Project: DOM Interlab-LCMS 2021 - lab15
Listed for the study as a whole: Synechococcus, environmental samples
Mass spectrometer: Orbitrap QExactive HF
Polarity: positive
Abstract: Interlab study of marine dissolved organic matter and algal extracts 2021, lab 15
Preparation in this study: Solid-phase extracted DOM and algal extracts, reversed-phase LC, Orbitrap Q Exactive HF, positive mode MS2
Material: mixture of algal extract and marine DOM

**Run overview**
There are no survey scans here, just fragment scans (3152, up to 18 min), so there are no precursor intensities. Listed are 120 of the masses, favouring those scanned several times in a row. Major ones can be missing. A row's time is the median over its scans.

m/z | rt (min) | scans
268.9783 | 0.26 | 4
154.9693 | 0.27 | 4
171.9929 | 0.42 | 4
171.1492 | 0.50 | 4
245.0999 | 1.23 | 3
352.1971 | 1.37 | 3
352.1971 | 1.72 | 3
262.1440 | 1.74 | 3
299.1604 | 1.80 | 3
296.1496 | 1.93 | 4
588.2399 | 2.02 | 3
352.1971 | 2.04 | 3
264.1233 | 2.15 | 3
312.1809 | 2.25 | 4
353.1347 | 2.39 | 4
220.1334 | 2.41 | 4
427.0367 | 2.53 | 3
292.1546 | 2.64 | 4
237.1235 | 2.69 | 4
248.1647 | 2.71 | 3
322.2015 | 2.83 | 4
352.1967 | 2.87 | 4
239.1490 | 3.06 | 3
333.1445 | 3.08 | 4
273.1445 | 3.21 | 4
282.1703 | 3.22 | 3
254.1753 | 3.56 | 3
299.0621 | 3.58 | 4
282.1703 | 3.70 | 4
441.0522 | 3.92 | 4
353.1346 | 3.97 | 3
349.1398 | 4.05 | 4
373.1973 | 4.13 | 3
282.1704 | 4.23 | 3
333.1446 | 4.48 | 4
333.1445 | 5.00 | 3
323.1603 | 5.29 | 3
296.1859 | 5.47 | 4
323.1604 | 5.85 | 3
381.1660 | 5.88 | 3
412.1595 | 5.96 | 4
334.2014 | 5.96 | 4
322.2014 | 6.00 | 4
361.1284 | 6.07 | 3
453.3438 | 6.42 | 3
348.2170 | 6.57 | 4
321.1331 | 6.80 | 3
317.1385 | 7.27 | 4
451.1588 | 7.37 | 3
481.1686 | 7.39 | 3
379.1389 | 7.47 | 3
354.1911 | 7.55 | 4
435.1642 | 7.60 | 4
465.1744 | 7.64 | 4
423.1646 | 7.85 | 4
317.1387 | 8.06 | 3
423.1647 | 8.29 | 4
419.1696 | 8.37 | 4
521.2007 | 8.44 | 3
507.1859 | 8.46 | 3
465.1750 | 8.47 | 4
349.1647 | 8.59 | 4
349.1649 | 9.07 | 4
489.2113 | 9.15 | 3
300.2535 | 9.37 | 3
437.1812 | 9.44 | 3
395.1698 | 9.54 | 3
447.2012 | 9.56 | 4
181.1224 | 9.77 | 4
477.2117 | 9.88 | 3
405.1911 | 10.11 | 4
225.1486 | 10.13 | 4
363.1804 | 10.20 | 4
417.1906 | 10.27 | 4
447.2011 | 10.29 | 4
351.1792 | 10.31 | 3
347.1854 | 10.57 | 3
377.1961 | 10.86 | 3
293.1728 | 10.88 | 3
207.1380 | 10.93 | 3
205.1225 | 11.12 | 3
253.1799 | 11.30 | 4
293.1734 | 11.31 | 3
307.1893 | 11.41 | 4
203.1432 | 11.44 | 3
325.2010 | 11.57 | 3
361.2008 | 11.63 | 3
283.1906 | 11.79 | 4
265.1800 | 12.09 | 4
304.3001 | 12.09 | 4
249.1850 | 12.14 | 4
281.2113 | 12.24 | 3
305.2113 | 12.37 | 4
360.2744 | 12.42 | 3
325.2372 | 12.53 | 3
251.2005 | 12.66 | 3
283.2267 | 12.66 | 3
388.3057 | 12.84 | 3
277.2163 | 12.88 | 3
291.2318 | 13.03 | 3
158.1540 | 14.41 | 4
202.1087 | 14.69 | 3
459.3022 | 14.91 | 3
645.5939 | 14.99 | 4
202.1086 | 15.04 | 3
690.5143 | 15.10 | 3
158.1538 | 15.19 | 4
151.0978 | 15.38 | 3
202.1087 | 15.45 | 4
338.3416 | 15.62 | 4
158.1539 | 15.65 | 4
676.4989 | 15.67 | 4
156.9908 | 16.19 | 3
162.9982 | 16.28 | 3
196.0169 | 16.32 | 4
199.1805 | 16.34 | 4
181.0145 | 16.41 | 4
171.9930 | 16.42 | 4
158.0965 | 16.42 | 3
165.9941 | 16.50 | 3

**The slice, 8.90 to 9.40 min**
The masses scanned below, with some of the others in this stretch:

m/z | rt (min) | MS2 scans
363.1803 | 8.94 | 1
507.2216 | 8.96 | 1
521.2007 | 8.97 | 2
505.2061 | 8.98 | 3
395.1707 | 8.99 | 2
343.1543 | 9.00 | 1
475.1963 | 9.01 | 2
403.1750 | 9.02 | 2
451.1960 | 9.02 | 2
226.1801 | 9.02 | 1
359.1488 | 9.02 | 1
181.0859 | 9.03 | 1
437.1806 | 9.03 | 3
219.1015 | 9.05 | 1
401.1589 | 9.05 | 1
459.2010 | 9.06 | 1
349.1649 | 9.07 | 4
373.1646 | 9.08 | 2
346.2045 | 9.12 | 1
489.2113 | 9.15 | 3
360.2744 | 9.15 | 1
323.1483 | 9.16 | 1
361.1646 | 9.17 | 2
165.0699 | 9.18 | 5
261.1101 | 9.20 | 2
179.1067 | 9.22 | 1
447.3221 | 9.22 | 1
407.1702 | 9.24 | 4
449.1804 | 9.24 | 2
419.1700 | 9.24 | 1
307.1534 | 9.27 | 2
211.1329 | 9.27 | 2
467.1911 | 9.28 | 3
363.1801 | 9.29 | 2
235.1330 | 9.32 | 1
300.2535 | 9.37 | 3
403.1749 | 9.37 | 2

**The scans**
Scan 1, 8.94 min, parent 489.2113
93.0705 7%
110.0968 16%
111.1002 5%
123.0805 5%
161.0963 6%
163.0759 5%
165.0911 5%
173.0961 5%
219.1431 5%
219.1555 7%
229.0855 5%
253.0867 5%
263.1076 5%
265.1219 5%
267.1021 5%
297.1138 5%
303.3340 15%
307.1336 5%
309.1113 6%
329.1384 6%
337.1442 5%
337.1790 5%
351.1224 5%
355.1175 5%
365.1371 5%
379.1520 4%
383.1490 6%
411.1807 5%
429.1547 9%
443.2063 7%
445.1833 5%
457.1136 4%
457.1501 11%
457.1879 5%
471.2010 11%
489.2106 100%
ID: C26H33O9+; most likely C26H32O9 as [M+H]+. No structure assigned. A better scan would help confirm this.
Peak assignments:
489.2106: C26H33O9+ precursor
457.1879: C25H29O8+
443.2063: C25H31O7+
429.1547: C23H25O8+
411.1807: C24H27O6+
383.1490: C22H23O6+
355.1175: C20H19O6+
337.1442: C21H21O4+
329.1384: C19H21O5+
307.1336: C20H19O3+
297.1138: C18H17O4+
267.1021: C17H15O3+
265.1219: C18H17O2+
263.1076: C18H15O2+
253.0867: C16H13O3+
229.0855: C14H13O3+
173.0961: C12H13O+
165.0911: C10H13O2+
163.0759: C10H11O2+
161.0963: C11H13O+
123.0805: C8H11O+
93.0705: C7H9+

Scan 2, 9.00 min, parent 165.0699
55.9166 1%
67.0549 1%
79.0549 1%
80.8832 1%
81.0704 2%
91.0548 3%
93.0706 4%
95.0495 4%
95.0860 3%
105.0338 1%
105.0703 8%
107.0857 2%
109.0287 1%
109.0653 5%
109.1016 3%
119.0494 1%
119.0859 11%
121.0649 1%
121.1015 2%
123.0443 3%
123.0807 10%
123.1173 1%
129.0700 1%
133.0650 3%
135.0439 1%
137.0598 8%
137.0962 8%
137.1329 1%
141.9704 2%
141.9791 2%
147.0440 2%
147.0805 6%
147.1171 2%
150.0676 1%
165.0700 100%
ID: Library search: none. No formula scored well. Fragments with one fitting formula: 91.0548 C7H7+. Often a marker: 91.0548 (benzyl or tropylium); isomers are possible.

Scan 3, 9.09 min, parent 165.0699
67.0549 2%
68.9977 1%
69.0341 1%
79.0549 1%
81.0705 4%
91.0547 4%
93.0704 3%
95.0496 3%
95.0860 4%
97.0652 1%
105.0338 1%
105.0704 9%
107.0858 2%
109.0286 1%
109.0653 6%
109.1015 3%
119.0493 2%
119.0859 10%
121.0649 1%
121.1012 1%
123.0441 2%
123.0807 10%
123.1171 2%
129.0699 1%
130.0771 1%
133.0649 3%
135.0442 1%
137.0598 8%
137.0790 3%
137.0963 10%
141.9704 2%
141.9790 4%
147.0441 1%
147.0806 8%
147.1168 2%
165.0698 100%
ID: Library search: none. No formula scored well. Fragments with one fitting formula: 91.0547 C7H7+. Often a marker: 91.0547 (benzyl or tropylium); isomers are possible.

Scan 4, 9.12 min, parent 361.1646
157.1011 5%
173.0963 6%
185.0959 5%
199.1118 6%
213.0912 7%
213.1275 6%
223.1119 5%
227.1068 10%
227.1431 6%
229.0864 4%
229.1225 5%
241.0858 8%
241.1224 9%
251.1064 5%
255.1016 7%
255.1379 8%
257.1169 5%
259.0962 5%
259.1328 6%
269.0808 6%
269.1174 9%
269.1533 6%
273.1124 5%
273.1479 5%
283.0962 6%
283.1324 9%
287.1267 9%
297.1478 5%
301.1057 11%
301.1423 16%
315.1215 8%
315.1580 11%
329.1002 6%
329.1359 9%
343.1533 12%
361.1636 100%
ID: C20H25O6+; most likely C20H24O6 as [M+H]+. No structure assigned.
Peak assignments:
361.1636: C20H25O6+ precursor
283.0962: C17H15O4+
273.1124: C16H17O4+
269.1533: C18H21O2+
269.1174: C17H17O3+
259.1328: C16H19O3+
259.0962: C15H15O4+
257.1169: C16H17O3+
255.1379: C17H19O2+
255.1016: C16H15O3+
251.1064: C17H15O2+
241.1224: C16H17O2+
241.0858: C15H13O3+
229.1225: C15H17O2+
229.0864: C14H13O3+
227.1431: C16H19O+
227.1068: C15H15O2+
223.1119: C16H15O+
213.1275: C15H17O+
213.0912: C14H13O2+
199.1118: C14H15O+
185.0959: C13H13O+
173.0963: C12H13O+
157.1011: C12H13+

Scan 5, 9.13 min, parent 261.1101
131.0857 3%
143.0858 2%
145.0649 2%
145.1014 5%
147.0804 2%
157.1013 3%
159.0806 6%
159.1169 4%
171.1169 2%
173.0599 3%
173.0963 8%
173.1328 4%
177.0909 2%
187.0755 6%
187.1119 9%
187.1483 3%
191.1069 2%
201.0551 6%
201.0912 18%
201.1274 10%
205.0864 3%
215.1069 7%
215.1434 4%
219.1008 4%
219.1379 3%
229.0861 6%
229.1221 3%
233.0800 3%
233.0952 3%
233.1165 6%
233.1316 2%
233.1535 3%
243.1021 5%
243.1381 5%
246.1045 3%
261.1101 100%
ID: Tentative composition C13H18NaO4+.
Peak assignments:
261.1101: C13H18NaO4+ precursor
205.0864: C12H13O3+
201.0912: C13H13O2+
191.1069: C12H15O2+
187.1119: C13H15O+
187.0755: C12H11O2+
177.0909: C11H13O2+
173.0963: C12H13O+
173.0599: C11H9O2+
159.1169: C12H15+
159.0806: C11H11O+
157.1013: C12H13+
147.0804: C10H11O+
145.1014: C11H13+
145.0649: C10H9O+
143.0858: C11H11+
131.0857: C10H11+

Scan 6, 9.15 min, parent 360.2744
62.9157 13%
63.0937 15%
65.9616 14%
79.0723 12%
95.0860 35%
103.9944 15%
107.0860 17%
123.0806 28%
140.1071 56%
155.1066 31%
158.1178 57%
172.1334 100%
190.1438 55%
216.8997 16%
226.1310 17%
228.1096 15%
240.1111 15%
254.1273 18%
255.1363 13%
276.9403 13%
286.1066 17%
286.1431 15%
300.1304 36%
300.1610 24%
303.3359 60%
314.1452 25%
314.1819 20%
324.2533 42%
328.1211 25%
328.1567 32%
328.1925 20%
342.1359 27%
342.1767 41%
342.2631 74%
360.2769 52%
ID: C19H38NO5+; most likely C19H37NO5 as [M+H]+. No structure assigned.

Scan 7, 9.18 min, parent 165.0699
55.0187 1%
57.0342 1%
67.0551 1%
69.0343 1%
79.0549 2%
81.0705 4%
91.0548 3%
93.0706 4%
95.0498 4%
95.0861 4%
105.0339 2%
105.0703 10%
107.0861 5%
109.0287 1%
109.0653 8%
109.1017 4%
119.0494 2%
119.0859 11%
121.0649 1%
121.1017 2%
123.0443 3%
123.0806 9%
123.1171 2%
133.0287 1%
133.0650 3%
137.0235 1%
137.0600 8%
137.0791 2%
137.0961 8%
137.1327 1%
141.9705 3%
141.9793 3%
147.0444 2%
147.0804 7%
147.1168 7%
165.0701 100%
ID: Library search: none. No formula scored well. Fragments with one fitting formula: 91.0548 C7H7+. Often a marker: 91.0548 (benzyl or tropylium); isomers are possible.

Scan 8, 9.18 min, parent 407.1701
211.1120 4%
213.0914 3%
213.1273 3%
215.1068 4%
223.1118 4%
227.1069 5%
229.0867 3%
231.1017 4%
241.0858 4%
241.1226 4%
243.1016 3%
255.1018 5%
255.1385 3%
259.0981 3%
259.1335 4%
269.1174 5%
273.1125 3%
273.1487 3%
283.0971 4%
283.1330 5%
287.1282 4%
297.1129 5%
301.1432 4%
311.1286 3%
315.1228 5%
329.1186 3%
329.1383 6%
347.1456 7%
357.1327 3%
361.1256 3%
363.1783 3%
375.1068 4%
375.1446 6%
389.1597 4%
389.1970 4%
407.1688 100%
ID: C21H27O8+; most likely C21H26O8 as [M+H]+. No structure assigned.
Peak assignments:
407.1688: C21H27O8+ precursor
389.1597: C21H25O7+
375.1446: C20H23O7+
329.1383: C19H21O5+
315.1228: C18H19O5+
311.1286: C19H19O4+
301.1432: C18H21O4+
297.1129: C18H17O4+
287.1282: C17H19O4+
283.1330: C18H19O3+
273.1487: C17H21O3+
273.1125: C16H17O4+
269.1174: C17H17O3+
259.1335: C16H19O3+
255.1385: C17H19O2+
255.1018: C16H15O3+
243.1016: C15H15O3+
241.1226: C16H17O2+
241.0858: C15H13O3+
231.1017: C14H15O3+
229.0867: C14H13O3+
227.1069: C15H15O2+
223.1118: C16H15O+
215.1068: C14H15O2+
213.1273: C15H17O+
213.0914: C14H13O2+
211.1120: C15H15O+
Ranked candidates for C21H26O8 [M+H]+:
Ailantinol A, COC(=O)C(C)C1CC(=O)OC2CC3C(C)=CC(=O)C(O)C3(C)C3C(=O)OCC213, p=37%
not listed, p=63%

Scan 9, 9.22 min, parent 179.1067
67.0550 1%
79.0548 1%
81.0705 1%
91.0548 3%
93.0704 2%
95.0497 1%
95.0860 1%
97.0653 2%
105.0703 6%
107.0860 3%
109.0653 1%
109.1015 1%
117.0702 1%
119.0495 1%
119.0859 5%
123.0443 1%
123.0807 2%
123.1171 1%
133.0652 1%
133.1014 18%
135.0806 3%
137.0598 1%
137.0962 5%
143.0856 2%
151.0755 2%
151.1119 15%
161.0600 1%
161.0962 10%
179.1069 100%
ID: Ion formula C11H15O2+; adduct and structure open.
Peak assignments:
179.1069: C11H15O2+ precursor
161.0962: C11H13O+
151.1119: C10H15O+
151.0755: C9H11O2+
143.0856: C11H11+
137.0962: C9H13O+
137.0598: C8H9O2+
135.0806: C9H11O+
133.1014: C10H13+
133.0652: C9H9O+
123.0807: C8H11O+
123.0443: C7H7O2+
119.0859: C9H11+
119.0495: C8H7O+
117.0702: C9H9+
109.1015: C8H13+
109.0653: C7H9O+
107.0860: C8H11+
105.0703: C8H9+
97.0653: C6H9O+
95.0860: C7H11+
95.0497: C6H7O+
93.0704: C7H9+
91.0548: C7H7+
81.0705: C6H9+
67.0550: C5H7+

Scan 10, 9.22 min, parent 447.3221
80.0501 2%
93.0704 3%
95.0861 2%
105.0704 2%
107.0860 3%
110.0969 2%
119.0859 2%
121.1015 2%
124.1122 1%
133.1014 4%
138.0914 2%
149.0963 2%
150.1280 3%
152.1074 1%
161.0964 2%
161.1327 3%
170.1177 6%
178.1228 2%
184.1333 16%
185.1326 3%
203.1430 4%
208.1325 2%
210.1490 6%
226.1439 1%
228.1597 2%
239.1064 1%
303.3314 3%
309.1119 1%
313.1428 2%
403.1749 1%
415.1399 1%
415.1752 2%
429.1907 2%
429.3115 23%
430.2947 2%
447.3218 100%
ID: Ion formula C26H43N2O4+; adduct and structure open.
Peak assignments:
447.3218: C26H43N2O4+ precursor
429.3115: C26H41N2O3+
239.1064: C16H15O2+
228.1597: C12H22NO3+
226.1439: C12H20NO3+
210.1490: C12H20NO2+
203.1430: C14H19O+
185.1326: C14H17+
184.1333: C10H18NO2+
178.1228: C11H16NO+
170.1177: C9H16NO2+
161.1327: C12H17+
161.0964: C11H13O+
152.1074: C9H14NO+
150.1280: C10H16N+
149.0963: C10H13O+
138.0914: C8H12NO+
133.1014: C10H13+
124.1122: C8H14N+
121.1015: C9H13+
119.0859: C9H11+
110.0969: C7H12N+
107.0860: C8H11+
105.0704: C8H9+
95.0861: C7H11+
93.0704: C7H9+
80.0501: C5H6N+

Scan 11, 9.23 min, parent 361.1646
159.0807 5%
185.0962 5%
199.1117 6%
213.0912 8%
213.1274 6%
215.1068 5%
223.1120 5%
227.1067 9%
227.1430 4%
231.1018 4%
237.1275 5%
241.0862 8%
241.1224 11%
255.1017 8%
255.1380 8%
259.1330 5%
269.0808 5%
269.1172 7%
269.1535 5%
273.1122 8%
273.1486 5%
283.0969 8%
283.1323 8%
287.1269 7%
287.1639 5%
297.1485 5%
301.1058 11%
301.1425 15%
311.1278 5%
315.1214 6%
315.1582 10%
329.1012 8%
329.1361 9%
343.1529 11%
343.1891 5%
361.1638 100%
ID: C20H25O6+; most likely C20H24O6 as [M+H]+. No structure assigned.
Peak assignments:
361.1638: C20H25O6+ precursor
311.1278: C19H19O4+
297.1485: C19H21O3+
287.1639: C18H23O3+
283.0969: C17H15O4+
273.1486: C17H21O3+
273.1122: C16H17O4+
269.1535: C18H21O2+
269.1172: C17H17O3+
259.1330: C16H19O3+
255.1380: C17H19O2+
255.1017: C16H15O3+
241.1224: C16H17O2+
241.0862: C15H13O3+
237.1275: C17H17O+
231.1018: C14H15O3+
227.1430: C16H19O+
227.1067: C15H15O2+
223.1120: C16H15O+
215.1068: C14H15O2+
213.1274: C15H17O+
213.0912: C14H13O2+
199.1117: C14H15O+
185.0962: C13H13O+
159.0807: C11H11O+

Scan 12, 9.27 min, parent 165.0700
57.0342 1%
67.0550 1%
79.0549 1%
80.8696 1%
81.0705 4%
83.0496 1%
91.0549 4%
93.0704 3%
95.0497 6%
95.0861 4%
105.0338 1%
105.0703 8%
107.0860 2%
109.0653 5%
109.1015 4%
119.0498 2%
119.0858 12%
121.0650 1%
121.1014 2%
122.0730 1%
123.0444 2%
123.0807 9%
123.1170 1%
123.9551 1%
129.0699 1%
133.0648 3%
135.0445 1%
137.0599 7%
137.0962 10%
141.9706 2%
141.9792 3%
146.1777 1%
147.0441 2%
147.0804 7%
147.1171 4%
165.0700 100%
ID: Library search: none. No formula scored well. Fragments with one fitting formula: 91.0549 C7H7+. Often a marker: 91.0549 (benzyl or tropylium); isomers are possible.

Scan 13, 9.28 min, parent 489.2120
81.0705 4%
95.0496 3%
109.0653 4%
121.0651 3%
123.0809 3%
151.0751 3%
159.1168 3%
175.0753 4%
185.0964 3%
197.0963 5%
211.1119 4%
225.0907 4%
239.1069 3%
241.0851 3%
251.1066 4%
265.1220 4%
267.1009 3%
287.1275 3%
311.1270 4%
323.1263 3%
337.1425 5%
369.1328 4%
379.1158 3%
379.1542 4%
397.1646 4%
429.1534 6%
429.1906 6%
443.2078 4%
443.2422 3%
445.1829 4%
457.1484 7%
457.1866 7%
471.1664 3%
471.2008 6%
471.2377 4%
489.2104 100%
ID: Ion formula C26H33O9+; adduct and structure open.
Peak assignments:
489.2104: C26H33O9+ precursor
457.1866: C25H29O8+
443.2078: C25H31O7+
429.1906: C24H29O7+
397.1646: C23H25O6+
379.1542: C23H23O5+
287.1275: C17H19O4+
265.1220: C18H17O2+
251.1066: C17H15O2+
239.1069: C16H15O2+
225.0907: C15H13O2+
211.1119: C15H15O+
197.0963: C14H13O+
185.0964: C13H13O+
175.0753: C11H11O2+
159.1168: C12H15+
151.0751: C9H11O2+
123.0809: C8H11O+
121.0651: C8H9O+
109.0653: C7H9O+
95.0496: C6H7O+
81.0705: C6H9+
Ranked candidates for C26H32O9 [M+H]+:
Terretonin E, C=C1CC2C3(C)C(=C(O)C(=O)C2(C)C2(C(=O)OC)C(=O)OC(C)C(=O)C12C)C(C)(C)C(=O)CC3O, p=8%
C=C1CC2C3(C)C(=C(O)C(=O)C2(C)C2(C(=O)OC)C(=O)C(C)OC(=O)C12C)C(C)(C)C(=O)CC3O, p=5%
not listed, p=87%

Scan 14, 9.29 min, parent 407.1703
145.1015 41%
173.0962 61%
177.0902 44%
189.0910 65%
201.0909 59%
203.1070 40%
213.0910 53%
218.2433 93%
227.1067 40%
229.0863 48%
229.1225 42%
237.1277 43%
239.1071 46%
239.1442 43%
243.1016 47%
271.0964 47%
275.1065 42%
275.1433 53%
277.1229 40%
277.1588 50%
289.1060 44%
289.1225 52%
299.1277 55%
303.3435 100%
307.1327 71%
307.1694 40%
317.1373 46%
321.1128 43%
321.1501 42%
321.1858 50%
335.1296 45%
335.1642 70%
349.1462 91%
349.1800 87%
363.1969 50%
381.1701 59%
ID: Tentative composition C21H27O8+.
Peak assignments:
335.1296: C21H19O4+
321.1128: C20H17O4+
307.1327: C20H19O3+
299.1277: C18H19O4+
289.1225: C20H17O2+
277.1588: C20H21O+
277.1229: C19H17O2+
275.1433: C20H19O+
275.1065: C19H15O2+
271.0964: C16H15O4+
243.1016: C15H15O3+
239.1442: C17H19O+
239.1071: C16H15O2+
237.1277: C17H17O+
229.1225: C15H17O2+
229.0863: C14H13O3+
227.1067: C15H15O2+
213.0910: C14H13O2+
203.1070: C13H15O2+
201.0909: C13H13O2+
189.0910: C12H13O2+
173.0962: C12H13O+
145.1015: C11H13+

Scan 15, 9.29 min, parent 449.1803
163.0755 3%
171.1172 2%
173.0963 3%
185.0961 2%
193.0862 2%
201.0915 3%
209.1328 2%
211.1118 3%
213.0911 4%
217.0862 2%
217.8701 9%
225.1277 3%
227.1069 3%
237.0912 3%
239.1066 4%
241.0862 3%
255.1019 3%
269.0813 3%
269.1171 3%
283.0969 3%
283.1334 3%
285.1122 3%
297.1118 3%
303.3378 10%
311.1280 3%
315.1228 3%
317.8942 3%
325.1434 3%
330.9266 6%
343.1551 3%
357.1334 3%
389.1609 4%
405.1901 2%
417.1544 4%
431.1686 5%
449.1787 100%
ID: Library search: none. No formula scored well. Losses from the precursor: CH4O to 417.1544, C2H4O2 to 389.1609, C6H12O6 to 269.1171. Fragments with one fitting formula: 171.1172 C13H15+.

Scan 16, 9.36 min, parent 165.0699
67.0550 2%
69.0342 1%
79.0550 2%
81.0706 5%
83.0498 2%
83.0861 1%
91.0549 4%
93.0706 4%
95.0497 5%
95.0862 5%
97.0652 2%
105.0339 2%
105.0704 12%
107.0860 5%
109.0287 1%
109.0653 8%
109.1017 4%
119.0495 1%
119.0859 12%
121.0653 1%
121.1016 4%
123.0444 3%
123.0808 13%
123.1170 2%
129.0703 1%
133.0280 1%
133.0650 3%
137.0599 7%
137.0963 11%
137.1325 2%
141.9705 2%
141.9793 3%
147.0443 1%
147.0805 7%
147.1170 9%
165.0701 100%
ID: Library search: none. No formula scored well. Fragments with one fitting formula: 91.0549 C7H7+, 83.0861 C6H11+. Often a marker: 91.0549 (benzyl or tropylium); isomers are possible.

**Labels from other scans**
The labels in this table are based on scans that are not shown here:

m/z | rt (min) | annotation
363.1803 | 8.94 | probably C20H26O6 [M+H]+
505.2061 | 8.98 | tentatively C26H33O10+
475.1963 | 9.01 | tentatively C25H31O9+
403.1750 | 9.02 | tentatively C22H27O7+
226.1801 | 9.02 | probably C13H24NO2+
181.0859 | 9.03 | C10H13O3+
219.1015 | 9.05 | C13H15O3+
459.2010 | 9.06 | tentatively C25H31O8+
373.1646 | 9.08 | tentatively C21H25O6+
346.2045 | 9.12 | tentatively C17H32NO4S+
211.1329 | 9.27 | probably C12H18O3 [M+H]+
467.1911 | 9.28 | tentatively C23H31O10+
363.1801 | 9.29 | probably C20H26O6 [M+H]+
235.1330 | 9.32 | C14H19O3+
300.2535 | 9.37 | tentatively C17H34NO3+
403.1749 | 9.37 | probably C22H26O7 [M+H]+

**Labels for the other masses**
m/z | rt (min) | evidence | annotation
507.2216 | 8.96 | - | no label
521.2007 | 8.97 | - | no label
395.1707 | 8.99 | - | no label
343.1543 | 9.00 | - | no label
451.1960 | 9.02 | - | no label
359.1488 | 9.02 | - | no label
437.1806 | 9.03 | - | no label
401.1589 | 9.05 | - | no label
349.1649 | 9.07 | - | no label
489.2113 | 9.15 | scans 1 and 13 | probably C26H32O9 [M+H]+
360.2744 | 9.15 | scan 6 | probably C19H37NO5 [M+H]+
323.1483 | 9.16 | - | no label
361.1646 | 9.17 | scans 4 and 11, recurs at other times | probably C20H24O6 [M+H]+ (perhaps background, or a peak's tail)
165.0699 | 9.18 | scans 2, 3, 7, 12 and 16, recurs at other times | no label (perhaps background, or a peak's tail)
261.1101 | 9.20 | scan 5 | tentatively C13H18NaO4+
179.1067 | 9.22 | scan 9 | C11H15O2+
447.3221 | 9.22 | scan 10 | C26H43N2O4+
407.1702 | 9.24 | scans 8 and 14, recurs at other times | probably C21H26O8 [M+H]+ (perhaps background, or a peak's tail)
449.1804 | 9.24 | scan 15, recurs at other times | no label (perhaps background, or a peak's tail)
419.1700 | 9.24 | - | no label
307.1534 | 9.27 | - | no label